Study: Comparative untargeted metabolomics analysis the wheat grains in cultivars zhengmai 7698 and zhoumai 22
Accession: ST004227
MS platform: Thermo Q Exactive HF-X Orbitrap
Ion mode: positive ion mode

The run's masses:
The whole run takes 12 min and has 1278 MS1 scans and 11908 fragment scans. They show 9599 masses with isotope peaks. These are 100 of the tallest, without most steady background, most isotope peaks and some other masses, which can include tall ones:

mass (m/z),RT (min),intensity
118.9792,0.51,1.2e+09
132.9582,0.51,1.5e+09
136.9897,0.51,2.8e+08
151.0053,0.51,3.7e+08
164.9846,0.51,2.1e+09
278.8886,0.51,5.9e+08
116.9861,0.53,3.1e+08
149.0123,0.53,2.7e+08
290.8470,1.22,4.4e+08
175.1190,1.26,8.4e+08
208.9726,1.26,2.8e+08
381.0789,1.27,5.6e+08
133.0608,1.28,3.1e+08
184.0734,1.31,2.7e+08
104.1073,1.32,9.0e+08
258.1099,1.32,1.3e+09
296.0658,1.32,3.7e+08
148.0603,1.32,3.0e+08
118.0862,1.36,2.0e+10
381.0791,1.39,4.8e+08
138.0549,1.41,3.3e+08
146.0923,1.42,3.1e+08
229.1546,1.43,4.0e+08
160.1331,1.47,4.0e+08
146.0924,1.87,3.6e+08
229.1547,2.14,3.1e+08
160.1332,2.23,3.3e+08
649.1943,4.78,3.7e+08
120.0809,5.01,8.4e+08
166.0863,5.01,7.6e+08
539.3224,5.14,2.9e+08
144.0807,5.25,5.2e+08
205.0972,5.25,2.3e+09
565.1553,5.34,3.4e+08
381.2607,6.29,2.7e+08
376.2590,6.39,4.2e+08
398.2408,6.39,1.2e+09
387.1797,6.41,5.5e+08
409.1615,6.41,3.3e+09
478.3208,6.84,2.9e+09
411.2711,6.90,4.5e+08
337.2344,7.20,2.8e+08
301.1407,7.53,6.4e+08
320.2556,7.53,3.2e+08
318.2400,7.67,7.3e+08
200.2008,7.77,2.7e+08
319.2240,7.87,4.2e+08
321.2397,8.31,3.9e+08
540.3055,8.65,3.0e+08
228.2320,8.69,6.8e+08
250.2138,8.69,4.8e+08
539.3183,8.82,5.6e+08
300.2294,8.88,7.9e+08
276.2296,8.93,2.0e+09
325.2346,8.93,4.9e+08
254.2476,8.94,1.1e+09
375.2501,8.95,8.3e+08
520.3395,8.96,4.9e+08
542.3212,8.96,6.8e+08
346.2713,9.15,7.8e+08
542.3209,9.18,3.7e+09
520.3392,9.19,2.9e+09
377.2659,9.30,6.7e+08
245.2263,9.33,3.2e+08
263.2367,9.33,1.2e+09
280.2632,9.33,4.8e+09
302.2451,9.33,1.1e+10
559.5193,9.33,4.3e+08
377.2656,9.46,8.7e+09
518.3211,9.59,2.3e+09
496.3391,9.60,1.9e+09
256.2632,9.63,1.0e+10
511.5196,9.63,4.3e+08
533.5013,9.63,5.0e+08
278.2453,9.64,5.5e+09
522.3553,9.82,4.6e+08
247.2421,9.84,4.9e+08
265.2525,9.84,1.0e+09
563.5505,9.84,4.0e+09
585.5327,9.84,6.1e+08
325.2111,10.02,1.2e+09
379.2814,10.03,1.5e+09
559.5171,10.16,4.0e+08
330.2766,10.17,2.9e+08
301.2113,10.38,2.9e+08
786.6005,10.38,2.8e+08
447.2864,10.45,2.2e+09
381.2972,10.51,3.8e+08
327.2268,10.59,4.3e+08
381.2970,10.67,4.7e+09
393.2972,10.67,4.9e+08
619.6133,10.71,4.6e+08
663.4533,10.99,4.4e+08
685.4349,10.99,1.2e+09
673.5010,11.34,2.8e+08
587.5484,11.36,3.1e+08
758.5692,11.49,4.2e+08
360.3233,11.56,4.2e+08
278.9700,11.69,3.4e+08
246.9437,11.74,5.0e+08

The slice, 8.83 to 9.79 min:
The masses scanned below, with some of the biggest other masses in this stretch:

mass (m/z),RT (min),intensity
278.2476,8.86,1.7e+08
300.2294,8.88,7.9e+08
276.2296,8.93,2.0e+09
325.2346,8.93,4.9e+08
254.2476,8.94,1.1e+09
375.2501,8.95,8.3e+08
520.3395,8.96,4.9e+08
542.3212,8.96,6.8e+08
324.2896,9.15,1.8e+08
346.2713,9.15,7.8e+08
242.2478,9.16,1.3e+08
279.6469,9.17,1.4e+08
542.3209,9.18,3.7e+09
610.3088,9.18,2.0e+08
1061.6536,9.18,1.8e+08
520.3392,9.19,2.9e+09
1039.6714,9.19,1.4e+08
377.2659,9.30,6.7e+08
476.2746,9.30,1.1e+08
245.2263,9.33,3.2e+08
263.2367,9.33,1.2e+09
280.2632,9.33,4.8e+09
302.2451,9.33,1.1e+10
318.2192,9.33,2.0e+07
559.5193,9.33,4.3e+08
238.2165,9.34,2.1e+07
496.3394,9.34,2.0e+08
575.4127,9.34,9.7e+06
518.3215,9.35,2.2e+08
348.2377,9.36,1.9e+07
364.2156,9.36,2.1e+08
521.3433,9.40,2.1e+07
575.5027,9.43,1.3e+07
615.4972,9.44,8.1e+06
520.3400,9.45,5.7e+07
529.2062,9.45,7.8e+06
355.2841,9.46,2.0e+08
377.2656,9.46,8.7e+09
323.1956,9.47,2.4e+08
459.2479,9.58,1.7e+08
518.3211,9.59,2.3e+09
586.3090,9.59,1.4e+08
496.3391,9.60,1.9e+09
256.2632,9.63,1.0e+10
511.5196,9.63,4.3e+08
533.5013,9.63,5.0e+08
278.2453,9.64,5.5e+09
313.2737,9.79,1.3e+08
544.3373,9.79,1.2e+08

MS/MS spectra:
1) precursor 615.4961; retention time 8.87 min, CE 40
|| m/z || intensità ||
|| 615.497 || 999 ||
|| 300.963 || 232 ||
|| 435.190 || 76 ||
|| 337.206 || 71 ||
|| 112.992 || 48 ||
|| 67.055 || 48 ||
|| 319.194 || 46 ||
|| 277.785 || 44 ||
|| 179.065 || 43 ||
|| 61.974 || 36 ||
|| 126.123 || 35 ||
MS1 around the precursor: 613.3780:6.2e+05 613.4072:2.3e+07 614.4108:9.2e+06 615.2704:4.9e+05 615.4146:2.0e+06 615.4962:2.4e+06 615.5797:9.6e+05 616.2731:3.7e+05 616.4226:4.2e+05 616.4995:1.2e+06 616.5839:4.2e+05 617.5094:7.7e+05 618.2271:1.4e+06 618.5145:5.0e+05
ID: Tentative composition C39H67O5+. This scan alone may not settle the call. The spectrum may be mixed.

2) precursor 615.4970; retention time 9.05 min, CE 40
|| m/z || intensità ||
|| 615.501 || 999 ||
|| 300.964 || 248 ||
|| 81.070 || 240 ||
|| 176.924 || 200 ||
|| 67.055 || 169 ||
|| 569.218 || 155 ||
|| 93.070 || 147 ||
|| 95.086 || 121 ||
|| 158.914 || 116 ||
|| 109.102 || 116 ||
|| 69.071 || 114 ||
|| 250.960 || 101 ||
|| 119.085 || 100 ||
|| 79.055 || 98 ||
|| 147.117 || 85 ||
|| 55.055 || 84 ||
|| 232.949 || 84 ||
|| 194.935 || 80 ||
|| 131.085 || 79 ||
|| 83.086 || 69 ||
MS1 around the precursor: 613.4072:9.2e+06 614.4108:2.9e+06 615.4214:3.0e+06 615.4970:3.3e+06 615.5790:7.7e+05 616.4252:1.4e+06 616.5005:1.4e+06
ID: Ion formula C39H67O5+; adduct and structure open. Class: Glycerolipids. This scan alone may not settle the call. The spectrum may be mixed.
Peaks:
615.501: precursor
147.117: C11H15+
131.085: C10H11+
119.085: C9H11+
109.102: C8H13+
95.086: C7H11+
93.070: C7H9+
83.086: C6H11+
81.070: C6H9+
79.055: C6H7+
69.071: C5H9+
67.055: C5H7+
55.055: C4H7+

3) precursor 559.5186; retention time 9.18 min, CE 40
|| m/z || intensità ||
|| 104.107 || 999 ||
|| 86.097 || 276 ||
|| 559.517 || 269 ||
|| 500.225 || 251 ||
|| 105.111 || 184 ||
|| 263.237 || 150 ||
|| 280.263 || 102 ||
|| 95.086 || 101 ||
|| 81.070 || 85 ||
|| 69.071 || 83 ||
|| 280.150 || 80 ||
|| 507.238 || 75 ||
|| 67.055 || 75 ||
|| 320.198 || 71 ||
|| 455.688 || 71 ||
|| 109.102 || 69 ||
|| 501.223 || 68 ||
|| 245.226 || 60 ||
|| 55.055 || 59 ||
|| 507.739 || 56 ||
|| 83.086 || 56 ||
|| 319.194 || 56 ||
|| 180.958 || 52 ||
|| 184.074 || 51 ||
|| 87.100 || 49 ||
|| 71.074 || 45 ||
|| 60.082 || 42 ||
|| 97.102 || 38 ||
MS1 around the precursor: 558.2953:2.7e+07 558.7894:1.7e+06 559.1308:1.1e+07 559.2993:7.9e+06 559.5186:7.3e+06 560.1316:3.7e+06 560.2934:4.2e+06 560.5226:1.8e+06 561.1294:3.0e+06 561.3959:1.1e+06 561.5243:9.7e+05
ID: By mass alone: 109.102 C8H13+, 104.107 C5H14NO+, 95.086 C7H11+, 86.097 C5H12N+, 83.086 C6H11+, 81.070 C6H9+, 69.071 C5H9+, 67.055 C5H7+, 55.055 C4H7+. Possible markers: 104.107 (choline). Candidate ion formulas, none certain: C36H67N2O2+, score 0.14. The spectrum may be mixed.

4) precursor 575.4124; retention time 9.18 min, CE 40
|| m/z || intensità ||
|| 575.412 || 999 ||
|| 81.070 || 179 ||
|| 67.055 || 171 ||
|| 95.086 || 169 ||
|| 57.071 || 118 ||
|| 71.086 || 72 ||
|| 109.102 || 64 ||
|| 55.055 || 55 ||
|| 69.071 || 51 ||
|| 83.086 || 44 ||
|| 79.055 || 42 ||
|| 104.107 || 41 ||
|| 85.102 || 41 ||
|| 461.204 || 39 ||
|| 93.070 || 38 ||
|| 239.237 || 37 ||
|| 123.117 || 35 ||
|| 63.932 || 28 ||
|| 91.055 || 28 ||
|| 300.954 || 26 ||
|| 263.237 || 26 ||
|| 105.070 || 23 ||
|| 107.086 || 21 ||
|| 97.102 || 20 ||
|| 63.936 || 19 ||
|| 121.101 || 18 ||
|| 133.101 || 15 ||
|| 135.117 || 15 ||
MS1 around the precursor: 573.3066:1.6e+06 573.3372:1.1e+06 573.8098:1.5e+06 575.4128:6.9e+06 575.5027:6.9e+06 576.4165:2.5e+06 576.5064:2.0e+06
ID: By mass alone: 135.117 C10H15+, 133.101 C10H13+, 123.117 C9H15+, 121.101 C9H13+, 109.102 C8H13+, 107.086 C8H11+, 105.070 C8H9+, 104.107 C5H14NO+, 97.102 C7H13+, 95.086 C7H11+, 93.070 C7H9+, 91.055 C7H7+, 85.102 C6H13+, 83.086 C6H11+, 81.070 C6H9+, 79.055 C6H7+, 71.086 C5H11+, 69.071 C5H9+, 67.055 C5H7+. Possible markers: 104.107 (choline), 91.055 (benzyl or tropylium). The spectrum may be mixed.

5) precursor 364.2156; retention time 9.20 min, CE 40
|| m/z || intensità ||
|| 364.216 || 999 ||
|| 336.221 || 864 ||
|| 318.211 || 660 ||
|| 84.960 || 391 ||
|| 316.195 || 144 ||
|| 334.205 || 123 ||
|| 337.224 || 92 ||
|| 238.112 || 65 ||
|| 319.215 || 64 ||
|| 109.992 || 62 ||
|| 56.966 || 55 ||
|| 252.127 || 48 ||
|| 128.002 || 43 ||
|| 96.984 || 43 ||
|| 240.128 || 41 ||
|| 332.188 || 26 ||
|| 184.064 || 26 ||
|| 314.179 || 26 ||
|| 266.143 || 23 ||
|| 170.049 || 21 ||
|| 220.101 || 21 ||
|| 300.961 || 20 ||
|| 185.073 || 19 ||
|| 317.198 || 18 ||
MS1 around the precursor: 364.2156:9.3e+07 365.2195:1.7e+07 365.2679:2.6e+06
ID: Probably not a sample metabolite as such: calcium adduct ion, CaC16H37N2O2Cl+.

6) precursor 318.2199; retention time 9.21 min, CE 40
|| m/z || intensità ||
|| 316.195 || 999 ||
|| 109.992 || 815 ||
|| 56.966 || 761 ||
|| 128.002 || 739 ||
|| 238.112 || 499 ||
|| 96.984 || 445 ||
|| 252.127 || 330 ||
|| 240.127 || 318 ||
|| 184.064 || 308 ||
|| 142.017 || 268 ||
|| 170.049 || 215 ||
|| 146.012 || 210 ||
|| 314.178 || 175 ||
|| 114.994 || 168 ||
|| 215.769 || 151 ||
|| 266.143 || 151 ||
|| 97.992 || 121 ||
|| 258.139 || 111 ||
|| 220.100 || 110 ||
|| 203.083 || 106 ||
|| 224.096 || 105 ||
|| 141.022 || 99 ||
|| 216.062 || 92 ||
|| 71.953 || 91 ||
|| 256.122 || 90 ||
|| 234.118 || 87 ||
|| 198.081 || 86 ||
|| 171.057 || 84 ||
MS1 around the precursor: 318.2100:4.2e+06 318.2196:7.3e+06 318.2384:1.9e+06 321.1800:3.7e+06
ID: Probably not a sample metabolite as such: calcium adduct ion, CaC14H34N2O3+.

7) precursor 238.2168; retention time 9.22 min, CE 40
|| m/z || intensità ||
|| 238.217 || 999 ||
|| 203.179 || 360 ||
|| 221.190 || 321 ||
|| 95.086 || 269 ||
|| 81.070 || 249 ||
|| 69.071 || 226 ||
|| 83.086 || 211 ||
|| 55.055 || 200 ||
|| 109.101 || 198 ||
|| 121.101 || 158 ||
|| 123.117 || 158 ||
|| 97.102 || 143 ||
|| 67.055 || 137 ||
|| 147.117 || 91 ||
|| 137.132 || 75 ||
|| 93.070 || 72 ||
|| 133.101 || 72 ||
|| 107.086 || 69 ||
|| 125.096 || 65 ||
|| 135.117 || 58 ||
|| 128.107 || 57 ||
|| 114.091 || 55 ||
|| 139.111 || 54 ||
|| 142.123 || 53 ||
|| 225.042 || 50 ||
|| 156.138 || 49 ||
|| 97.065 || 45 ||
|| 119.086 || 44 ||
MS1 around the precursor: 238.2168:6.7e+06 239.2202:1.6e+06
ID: Ion formula C15H28NO+; adduct and structure open.
Peaks:
238.217: precursor
221.190: C15H25O+
203.179: C15H23+
156.138: C9H18NO+
142.123: C8H16NO+
139.111: C9H15O+
137.132: C10H17+
135.117: C10H15+
128.107: C7H14NO+
125.096: C8H13O+
123.117: C9H15+
121.101: C9H13+
119.086: C9H11+
114.091: C6H12NO+
109.101: C8H13+
107.086: C8H11+
97.102: C7H13+
97.065: C6H9O+
95.086: C7H11+
93.070: C7H9+
83.086: C6H11+
81.070: C6H9+
69.071: C5H9+
67.055: C5H7+
55.055: C4H7+

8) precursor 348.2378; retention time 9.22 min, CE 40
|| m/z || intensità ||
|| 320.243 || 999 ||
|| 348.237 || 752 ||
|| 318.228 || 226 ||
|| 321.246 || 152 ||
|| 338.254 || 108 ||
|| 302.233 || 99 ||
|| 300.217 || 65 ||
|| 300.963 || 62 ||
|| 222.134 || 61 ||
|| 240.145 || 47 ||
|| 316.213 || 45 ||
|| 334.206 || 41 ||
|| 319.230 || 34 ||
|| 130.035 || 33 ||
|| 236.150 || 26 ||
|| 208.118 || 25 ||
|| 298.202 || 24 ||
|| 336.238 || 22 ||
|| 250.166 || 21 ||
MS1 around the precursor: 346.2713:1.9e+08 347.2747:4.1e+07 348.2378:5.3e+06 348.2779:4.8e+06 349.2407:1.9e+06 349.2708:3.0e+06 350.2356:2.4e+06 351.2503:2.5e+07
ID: Formula only (level 4): ion C17H34NO6+; adduct uncertain.
Peaks:
348.237: precursor
320.243: C16H34NO5+
318.228: C16H32NO5+
316.213: C16H30NO5+
302.233: C16H32NO4+
300.217: C16H30NO4+
240.145: C9H22NO6+
222.134: C9H20NO5+

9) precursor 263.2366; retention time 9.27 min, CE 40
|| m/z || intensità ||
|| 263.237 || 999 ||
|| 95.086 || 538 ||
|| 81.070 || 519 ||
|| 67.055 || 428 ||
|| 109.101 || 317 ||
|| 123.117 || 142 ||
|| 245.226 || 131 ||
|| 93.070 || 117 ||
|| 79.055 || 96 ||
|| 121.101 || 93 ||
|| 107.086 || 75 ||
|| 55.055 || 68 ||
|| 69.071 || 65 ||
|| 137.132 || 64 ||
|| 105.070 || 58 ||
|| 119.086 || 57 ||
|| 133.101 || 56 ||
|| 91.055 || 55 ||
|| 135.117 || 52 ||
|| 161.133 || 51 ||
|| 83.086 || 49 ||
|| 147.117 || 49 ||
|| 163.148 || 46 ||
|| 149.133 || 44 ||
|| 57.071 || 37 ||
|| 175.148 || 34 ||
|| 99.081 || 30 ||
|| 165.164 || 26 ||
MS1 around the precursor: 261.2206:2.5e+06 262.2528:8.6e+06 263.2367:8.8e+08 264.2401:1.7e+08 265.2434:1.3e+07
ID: Ion formula C18H31O+; adduct and structure open. Class: Fatty Acyls.
Peaks:
263.237: precursor
245.226: C18H29+
175.148: C13H19+
165.164: C12H21+
163.148: C12H19+
161.133: C12H17+
149.133: C11H17+
147.117: C11H15+
137.132: C10H17+
135.117: C10H15+
133.101: C10H13+
123.117: C9H15+
121.101: C9H13+
119.086: C9H11+
109.101: C8H13+
107.086: C8H11+
105.070: C8H9+
99.081: C6H11O+
95.086: C7H11+
93.070: C7H9+
91.055: C7H7+
83.086: C6H11+
81.070: C6H9+
79.055: C6H7+
69.071: C5H9+
67.055: C5H7+
57.071: C4H9+
55.055: C4H7+

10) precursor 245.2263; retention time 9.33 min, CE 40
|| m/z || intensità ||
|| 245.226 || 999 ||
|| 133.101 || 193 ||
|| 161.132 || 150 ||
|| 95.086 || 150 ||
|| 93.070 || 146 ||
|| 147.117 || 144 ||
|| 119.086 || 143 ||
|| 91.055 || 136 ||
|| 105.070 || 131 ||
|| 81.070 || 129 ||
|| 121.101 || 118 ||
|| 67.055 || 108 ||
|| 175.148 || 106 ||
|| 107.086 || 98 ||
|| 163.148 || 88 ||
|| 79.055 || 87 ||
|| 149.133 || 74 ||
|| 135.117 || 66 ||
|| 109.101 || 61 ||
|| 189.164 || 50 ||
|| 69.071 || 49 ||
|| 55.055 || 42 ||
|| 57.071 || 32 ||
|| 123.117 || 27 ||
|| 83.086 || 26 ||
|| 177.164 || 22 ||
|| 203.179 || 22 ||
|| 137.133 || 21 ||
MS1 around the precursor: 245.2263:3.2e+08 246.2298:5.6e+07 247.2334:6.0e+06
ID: Comes out with scan 9, and the two masses fit one molecule, C18H30O, as [M+H]+ there and [M+H-H2O]+ here. So this ion is probably C18H29+.
Peaks:
245.226: precursor
189.164: C14H21+
177.164: C13H21+
175.148: C13H19+
163.148: C12H19+
161.132: C12H17+
149.133: C11H17+
147.117: C11H15+
137.133: C10H17+
135.117: C10H15+
133.101: C10H13+
123.117: C9H15+
121.101: C9H13+
119.086: C9H11+
109.101: C8H13+
107.086: C8H11+
105.070: C8H9+
95.086: C7H11+
93.070: C7H9+
91.055: C7H7+
83.086: C6H11+
81.070: C6H9+
79.055: C6H7+
69.071: C5H9+
67.055: C5H7+
57.071: C4H9+
55.055: C4H7+

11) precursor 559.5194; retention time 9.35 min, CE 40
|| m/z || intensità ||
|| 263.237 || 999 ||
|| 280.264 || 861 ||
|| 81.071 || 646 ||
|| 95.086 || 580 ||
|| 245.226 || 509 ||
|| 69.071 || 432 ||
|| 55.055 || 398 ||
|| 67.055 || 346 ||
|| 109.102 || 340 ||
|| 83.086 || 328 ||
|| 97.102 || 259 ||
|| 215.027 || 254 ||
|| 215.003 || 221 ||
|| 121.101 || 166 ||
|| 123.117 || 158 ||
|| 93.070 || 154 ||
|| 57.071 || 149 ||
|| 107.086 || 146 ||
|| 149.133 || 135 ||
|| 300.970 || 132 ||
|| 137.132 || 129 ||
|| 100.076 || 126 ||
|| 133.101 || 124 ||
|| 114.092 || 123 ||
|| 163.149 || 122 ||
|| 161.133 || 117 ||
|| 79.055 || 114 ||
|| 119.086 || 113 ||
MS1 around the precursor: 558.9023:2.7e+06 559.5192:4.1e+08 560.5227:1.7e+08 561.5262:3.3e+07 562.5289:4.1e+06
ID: Ion formula C36H67N2O2+; adduct and structure open. Class: Fatty Acyls.
Peaks:
280.264: C18H34NO+
245.226: C18H29+
163.149: C12H19+
161.133: C12H17+
149.133: C11H17+
137.132: C10H17+
133.101: C10H13+
123.117: C9H15+
121.101: C9H13+
119.086: C9H11+
114.092: C6H12NO+
109.102: C8H13+
107.086: C8H11+
100.076: C5H10NO+
97.102: C7H13+
95.086: C7H11+
93.070: C7H9+
83.086: C6H11+
81.071: C6H9+
79.055: C6H7+
69.071: C5H9+
67.055: C5H7+
57.071: C4H9+
55.055: C4H7+

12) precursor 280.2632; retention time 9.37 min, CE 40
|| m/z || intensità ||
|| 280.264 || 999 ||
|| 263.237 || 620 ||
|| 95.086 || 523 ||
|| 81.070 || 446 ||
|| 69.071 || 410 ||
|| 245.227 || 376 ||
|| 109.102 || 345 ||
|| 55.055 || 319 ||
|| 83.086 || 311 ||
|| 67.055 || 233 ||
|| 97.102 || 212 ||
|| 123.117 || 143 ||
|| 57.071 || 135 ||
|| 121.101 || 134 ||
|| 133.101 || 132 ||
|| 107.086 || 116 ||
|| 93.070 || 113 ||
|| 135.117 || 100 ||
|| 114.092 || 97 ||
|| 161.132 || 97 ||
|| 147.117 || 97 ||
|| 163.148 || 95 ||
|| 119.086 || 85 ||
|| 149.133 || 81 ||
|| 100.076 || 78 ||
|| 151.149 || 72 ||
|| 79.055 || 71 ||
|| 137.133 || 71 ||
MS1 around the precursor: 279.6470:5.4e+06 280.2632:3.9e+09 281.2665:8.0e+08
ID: Appears at about the same time as scan 9, and together they fit one molecule, C18H30O, as [M+H]+ there and [M+NH4]+ here. That would make the ion C18H34NO+.
Peaks:
280.264: precursor
263.237: C18H31O+
245.227: C18H29+
163.148: C12H19+
151.149: C11H19+
149.133: C11H17+
147.117: C11H15+
137.133: C10H17+
135.117: C10H15+
133.101: C10H13+
123.117: C9H15+
121.101: C9H13+
119.086: C9H11+
114.092: C6H12NO+
109.102: C8H13+
107.086: C8H11+
100.076: C5H10NO+
97.102: C7H13+
95.086: C7H11+
93.070: C7H9+
83.086: C6H11+
81.070: C6H9+
79.055: C6H7+
69.071: C5H9+
67.055: C5H7+
57.071: C4H9+
55.055: C4H7+

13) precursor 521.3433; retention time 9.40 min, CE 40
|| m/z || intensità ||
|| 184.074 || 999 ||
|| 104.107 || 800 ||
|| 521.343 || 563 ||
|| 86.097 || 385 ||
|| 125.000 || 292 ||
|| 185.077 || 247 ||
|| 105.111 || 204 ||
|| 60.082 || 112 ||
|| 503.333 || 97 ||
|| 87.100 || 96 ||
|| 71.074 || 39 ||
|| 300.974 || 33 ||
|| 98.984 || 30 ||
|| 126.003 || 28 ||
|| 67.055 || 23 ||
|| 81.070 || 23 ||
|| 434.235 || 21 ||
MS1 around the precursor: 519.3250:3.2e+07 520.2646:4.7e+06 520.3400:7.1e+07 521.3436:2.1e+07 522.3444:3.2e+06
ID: Likely formula C26H50NO7P ([M+H]+, ion C26H51NO7P+). Class: Glycerophospholipids. The selected precursor is its M+1 isotope peak.

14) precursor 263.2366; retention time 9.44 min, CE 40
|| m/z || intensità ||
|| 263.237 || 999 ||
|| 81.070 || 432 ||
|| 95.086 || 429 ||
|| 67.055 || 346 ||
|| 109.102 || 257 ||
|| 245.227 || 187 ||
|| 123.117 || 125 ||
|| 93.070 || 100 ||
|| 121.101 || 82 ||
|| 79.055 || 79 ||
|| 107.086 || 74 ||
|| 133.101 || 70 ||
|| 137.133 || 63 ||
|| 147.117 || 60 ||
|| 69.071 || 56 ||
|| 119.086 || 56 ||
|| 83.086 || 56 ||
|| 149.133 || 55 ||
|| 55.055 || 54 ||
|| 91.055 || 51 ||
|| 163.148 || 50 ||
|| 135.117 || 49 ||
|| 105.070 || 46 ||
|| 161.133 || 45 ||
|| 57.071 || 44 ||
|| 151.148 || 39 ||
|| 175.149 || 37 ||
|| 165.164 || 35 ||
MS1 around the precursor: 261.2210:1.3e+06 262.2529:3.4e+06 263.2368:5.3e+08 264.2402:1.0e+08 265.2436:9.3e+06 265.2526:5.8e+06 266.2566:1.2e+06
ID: Ion formula C18H31O+; adduct and structure open. Class: Fatty Acyls.
Peaks:
263.237: precursor
245.227: C18H29+
175.149: C13H19+
165.164: C12H21+
163.148: C12H19+
161.133: C12H17+
151.148: C11H19+
149.133: C11H17+
147.117: C11H15+
137.133: C10H17+
135.117: C10H15+
133.101: C10H13+
123.117: C9H15+
121.101: C9H13+
119.086: C9H11+
109.102: C8H13+
107.086: C8H11+
105.070: C8H9+
95.086: C7H11+
93.070: C7H9+
91.055: C7H7+
83.086: C6H11+
81.070: C6H9+
79.055: C6H7+
69.071: C5H9+
67.055: C5H7+
57.071: C4H9+
55.055: C4H7+

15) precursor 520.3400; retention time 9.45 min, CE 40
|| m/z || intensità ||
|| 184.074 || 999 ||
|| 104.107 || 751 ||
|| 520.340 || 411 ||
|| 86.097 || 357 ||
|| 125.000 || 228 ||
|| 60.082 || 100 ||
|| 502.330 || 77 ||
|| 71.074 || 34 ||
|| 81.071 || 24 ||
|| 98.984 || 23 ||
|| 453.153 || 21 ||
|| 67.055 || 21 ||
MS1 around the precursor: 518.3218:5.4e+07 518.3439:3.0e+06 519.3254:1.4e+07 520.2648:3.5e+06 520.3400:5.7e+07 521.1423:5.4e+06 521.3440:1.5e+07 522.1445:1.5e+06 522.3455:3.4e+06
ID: Lipid: LPC 18:2 (C26H50NO7P, [M+H]+). Double-bond position and branching are not determined.
Peaks:
520.340: precursor
502.330: C26H49NO6P+
184.074: C5H15NO4P+
125.000: C2H6O4P+
104.107: C5H14NO+
86.097: C5H12N+
60.082: C3H10N+

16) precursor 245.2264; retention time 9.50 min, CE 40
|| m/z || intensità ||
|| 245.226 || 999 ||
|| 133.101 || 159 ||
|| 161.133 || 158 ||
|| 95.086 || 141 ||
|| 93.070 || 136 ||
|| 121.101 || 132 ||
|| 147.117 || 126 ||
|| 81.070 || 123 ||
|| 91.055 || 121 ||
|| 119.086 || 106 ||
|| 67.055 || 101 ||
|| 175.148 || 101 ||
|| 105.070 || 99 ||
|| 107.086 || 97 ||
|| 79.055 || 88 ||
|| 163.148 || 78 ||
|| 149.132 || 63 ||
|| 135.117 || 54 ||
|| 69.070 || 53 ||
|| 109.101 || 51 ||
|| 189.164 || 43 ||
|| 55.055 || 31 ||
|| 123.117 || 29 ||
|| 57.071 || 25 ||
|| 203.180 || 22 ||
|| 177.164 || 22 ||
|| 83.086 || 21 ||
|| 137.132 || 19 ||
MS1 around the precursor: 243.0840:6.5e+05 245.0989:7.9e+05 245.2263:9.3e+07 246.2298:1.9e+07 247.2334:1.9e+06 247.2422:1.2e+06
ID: This mass peaks at the same time as that of scan 9, and together they fit one molecule, C18H30O, as [M+H]+ there and [M+H-H2O]+ here. The ion is then C18H29+.
Peaks:
245.226: precursor
203.180: C15H23+
189.164: C14H21+
177.164: C13H21+
175.148: C13H19+
163.148: C12H19+
161.133: C12H17+
149.132: C11H17+
147.117: C11H15+
137.132: C10H17+
135.117: C10H15+
133.101: C10H13+
123.117: C9H15+
121.101: C9H13+
119.086: C9H11+
109.101: C8H13+
107.086: C8H11+
105.070: C8H9+
95.086: C7H11+
93.070: C7H9+
91.055: C7H7+
83.086: C6H11+
81.070: C6H9+
79.055: C6H7+
69.070: C5H9+
67.055: C5H7+
57.071: C4H9+
55.055: C4H7+

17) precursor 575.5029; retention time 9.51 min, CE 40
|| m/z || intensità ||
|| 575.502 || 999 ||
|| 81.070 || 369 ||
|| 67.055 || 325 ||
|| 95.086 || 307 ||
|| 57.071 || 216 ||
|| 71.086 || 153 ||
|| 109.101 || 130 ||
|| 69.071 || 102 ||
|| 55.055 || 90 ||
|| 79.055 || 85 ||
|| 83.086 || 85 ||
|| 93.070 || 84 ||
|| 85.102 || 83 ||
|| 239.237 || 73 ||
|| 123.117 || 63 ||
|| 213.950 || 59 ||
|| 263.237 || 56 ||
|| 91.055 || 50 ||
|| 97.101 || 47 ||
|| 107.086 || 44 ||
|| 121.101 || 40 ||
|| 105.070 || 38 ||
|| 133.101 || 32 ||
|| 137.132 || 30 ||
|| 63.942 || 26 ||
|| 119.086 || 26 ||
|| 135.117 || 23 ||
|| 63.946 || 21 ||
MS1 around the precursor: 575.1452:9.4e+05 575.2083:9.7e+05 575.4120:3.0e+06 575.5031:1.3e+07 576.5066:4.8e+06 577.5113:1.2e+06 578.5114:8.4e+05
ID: Level 4: C37H67O4+.
Peaks:
575.502: precursor
239.237: C16H31O+
137.132: C10H17+
135.117: C10H15+
133.101: C10H13+
123.117: C9H15+
121.101: C9H13+
119.086: C9H11+
109.101: C8H13+
107.086: C8H11+
105.070: C8H9+
97.101: C7H13+
95.086: C7H11+
93.070: C7H9+
91.055: C7H7+
85.102: C6H13+
83.086: C6H11+
81.070: C6H9+
79.055: C6H7+
71.086: C5H11+
69.071: C5H9+
67.055: C5H7+
57.071: C4H9+
55.055: C4H7+

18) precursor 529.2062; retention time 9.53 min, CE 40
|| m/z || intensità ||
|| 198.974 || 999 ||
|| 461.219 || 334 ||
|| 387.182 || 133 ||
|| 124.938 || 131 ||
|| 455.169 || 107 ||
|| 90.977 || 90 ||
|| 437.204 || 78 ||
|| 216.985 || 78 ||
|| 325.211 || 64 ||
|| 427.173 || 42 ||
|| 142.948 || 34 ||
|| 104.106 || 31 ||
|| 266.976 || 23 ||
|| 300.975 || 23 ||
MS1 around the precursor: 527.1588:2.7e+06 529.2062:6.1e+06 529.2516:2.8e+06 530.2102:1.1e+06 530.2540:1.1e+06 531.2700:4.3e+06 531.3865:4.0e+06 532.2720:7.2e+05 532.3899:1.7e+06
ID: Unknown.

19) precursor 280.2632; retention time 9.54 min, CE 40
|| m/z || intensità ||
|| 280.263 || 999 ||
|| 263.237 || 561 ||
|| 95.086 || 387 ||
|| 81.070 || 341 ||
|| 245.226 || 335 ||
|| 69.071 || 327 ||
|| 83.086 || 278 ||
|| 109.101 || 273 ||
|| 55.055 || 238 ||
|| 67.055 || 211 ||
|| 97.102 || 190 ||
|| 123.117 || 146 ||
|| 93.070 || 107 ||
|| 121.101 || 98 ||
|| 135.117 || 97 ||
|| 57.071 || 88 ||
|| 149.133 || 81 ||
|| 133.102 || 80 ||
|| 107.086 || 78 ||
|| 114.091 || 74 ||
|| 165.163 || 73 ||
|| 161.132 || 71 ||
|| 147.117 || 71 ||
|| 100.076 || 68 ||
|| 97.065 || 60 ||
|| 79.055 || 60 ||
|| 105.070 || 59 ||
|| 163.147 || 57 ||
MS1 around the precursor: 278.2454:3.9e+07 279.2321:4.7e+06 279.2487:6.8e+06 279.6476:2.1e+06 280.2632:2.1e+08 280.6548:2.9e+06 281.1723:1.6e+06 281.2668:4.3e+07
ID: This mass peaks at the same time as that of scan 9, and together they fit one molecule, C18H30O, as [M+H]+ there and [M+NH4]+ here. The ion is then C18H34NO+.
Peaks:
280.263: precursor
263.237: C18H31O+
245.226: C18H29+
165.163: C12H21+
149.133: C11H17+
147.117: C11H15+
135.117: C10H15+
133.102: C10H13+
123.117: C9H15+
121.101: C9H13+
114.091: C6H12NO+
109.101: C8H13+
107.086: C8H11+
105.070: C8H9+
100.076: C5H10NO+
97.102: C7H13+
97.065: C6H9O+
95.086: C7H11+
93.070: C7H9+
83.086: C6H11+
81.070: C6H9+
79.055: C6H7+
69.071: C5H9+
67.055: C5H7+
57.071: C4H9+
55.055: C4H7+

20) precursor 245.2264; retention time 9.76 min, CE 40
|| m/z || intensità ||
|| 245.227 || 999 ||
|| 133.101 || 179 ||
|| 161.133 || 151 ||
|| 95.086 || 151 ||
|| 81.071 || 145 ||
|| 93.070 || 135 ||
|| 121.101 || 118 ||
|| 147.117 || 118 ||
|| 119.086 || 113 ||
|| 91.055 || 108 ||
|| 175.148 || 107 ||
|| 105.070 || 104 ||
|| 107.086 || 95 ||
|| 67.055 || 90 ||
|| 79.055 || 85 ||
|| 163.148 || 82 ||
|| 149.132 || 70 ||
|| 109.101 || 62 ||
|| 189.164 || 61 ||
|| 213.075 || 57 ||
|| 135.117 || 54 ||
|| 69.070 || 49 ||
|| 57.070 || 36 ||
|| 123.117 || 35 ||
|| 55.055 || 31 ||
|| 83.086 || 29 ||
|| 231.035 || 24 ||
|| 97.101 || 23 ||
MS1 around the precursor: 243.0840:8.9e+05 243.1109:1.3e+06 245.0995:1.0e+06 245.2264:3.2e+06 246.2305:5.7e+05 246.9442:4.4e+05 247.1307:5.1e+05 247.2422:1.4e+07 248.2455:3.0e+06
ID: This mass peaks at the same time as that of scan 9, and the two masses fit one molecule, C18H30O, as [M+H]+ there and [M+H-H2O]+ here. The ion is then C18H29+.
Peaks:
245.227: precursor
189.164: C14H21+
175.148: C13H19+
163.148: C12H19+
161.133: C12H17+
149.132: C11H17+
147.117: C11H15+
135.117: C10H15+
133.101: C10H13+
123.117: C9H15+
121.101: C9H13+
119.086: C9H11+
109.101: C8H13+
107.086: C8H11+
105.070: C8H9+
97.101: C7H13+
95.086: C7H11+
93.070: C7H9+
91.055: C7H7+
83.086: C6H11+
81.071: C6H9+
79.055: C6H7+
69.070: C5H9+
67.055: C5H7+
57.070: C4H9+
55.055: C4H7+

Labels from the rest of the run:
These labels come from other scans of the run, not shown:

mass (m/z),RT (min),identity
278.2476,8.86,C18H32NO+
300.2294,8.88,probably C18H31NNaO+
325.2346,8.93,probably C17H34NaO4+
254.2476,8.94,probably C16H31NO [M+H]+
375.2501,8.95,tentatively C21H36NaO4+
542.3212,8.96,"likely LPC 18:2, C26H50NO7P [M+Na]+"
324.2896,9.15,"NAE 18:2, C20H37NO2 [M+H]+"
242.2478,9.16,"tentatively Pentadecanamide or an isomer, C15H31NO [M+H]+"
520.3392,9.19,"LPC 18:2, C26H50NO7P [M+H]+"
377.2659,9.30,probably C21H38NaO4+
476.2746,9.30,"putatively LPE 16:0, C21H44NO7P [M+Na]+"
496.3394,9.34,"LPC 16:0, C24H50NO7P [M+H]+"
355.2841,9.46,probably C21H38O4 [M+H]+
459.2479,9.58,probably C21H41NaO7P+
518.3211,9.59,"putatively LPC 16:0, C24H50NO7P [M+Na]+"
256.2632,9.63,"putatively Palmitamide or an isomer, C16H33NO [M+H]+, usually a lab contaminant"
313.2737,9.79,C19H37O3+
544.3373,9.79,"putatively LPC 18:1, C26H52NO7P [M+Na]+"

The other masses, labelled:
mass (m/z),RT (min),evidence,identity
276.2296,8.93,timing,probably [M+Na]+ of the molecule that gives 254.2476 (C16H31NO)
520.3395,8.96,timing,probably [M+H]+ of the molecule that gives 542.3212 (likely LPC 18:2)
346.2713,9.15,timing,probably [M+Na]+ of the molecule that gives 324.2896 (NAE 18:2)
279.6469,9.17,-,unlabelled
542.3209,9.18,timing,probably [M+Na]+ of the molecule that gives 520.3392 (LPC 18:2)
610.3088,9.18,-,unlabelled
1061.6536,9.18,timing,probably [2M+Na]+ of the molecule that gives 520.3392 (LPC 18:2)
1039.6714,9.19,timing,probably [2M+H]+ of the molecule that gives 520.3392 (LPC 18:2)
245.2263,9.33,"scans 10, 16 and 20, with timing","C18H29+, probably an in-source fragment of the molecule that gives 280.2632 (C18H33NO)"
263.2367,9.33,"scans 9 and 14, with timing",probably [M+H-NH3]+ of the molecule that gives 280.2632 (C18H33NO)
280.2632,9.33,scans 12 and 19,"C18H34NO+, which with 302.2451, 318.2192, 559.5193, 263.2367 and 245.2263 fits [M+H]+ of C18H33NO"
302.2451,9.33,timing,probably [M+Na]+ of the molecule that gives 280.2632 (C18H33NO)
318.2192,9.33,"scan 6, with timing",probably [M+K]+ of the molecule that gives 280.2632 (C18H33NO)
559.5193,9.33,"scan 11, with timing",probably [2M+H]+ of the molecule that gives 280.2632 (C18H33NO)
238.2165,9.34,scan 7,C15H28NO+
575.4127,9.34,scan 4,unlabelled
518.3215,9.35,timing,probably [M+Na]+ of the molecule that gives 496.3394 (LPC 16:0)
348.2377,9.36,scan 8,C17H34NO6+
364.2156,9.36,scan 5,probably a calcium adduct ion
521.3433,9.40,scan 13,perhaps an isotope peak of C26H51NO7P+
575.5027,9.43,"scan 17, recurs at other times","C37H67O4+ (perhaps background, or a peak's tail)"
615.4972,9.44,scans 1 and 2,tentatively C39H67O5+ (the spectrum may be mixed)
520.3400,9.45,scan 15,"LPC 18:2, C26H50NO7P [M+H]+"
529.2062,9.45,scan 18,unlabelled
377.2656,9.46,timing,probably [M+Na]+ of the molecule that gives 355.2841 (C21H38O4)
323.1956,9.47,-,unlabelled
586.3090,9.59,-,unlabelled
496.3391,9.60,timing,probably [M+H]+ of the molecule that gives 518.3211 (putatively LPC 16:0)
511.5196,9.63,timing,"probably [2M+H]+ of the molecule that gives 256.2632 (putatively Palmitamide or an isomer), usually a lab contaminant"
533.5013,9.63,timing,"probably [2M+Na]+ of the molecule that gives 256.2632 (putatively Palmitamide or an isomer), usually a lab contaminant"
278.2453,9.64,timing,"probably [M+Na]+ of the molecule that gives 256.2632 (putatively Palmitamide or an isomer), usually a lab contaminant"

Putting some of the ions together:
- At 8.94 min, 2 masses probably come from one molecule, C16H31NO: 254.2476 [M+H]+ and 276.2296 [M+Na]+.
- At 8.96 min, 2 masses probably come from one molecule, likely LPC 18:2 (C26H50NO7P): 542.3212 [M+Na]+ and 520.3395 [M+H]+.
- At 9.15 min, 2 masses probably come from one molecule, NAE 18:2 (C20H37NO2): 324.2896 [M+H]+ and 346.2713 [M+Na]+.
- At 9.19 min, 4 masses probably come from one molecule, LPC 18:2 (C26H50NO7P): 520.3392 [M+H]+, 542.3209 [M+Na]+, 1039.6714 [2M+H]+ and 1061.6536 [2M+Na]+.
- At 9.33 min, 6 masses probably come from one molecule, C18H33NO: 280.2632 [M+H]+, 302.2451 [M+Na]+, 318.2192 [M+K]+, 559.5193 [2M+H]+, 263.2367 [M+H-NH3]+ and 245.2263 fragment.
- At 9.34 min, 2 masses probably come from one molecule, LPC 16:0 (C24H50NO7P): 496.3394 [M+H]+ and 518.3215 [M+Na]+.
- At 9.46 min, 2 masses probably come from one molecule, C21H38O4: 355.2841 [M+H]+ and 377.2656 [M+Na]+.
- At 9.59 min, 2 masses probably come from one molecule, putatively LPC 16:0 (C24H50NO7P): 518.3211 [M+Na]+ and 496.3391 [M+H]+.
- At 9.63 min, 4 masses probably come from one molecule, putatively Palmitamide or an isomer (C16H33NO), usually a lab contaminant: 256.2632 [M+H]+, 278.2453 [M+Na]+, 511.5196 [2M+H]+ and 533.5013 [2M+Na]+.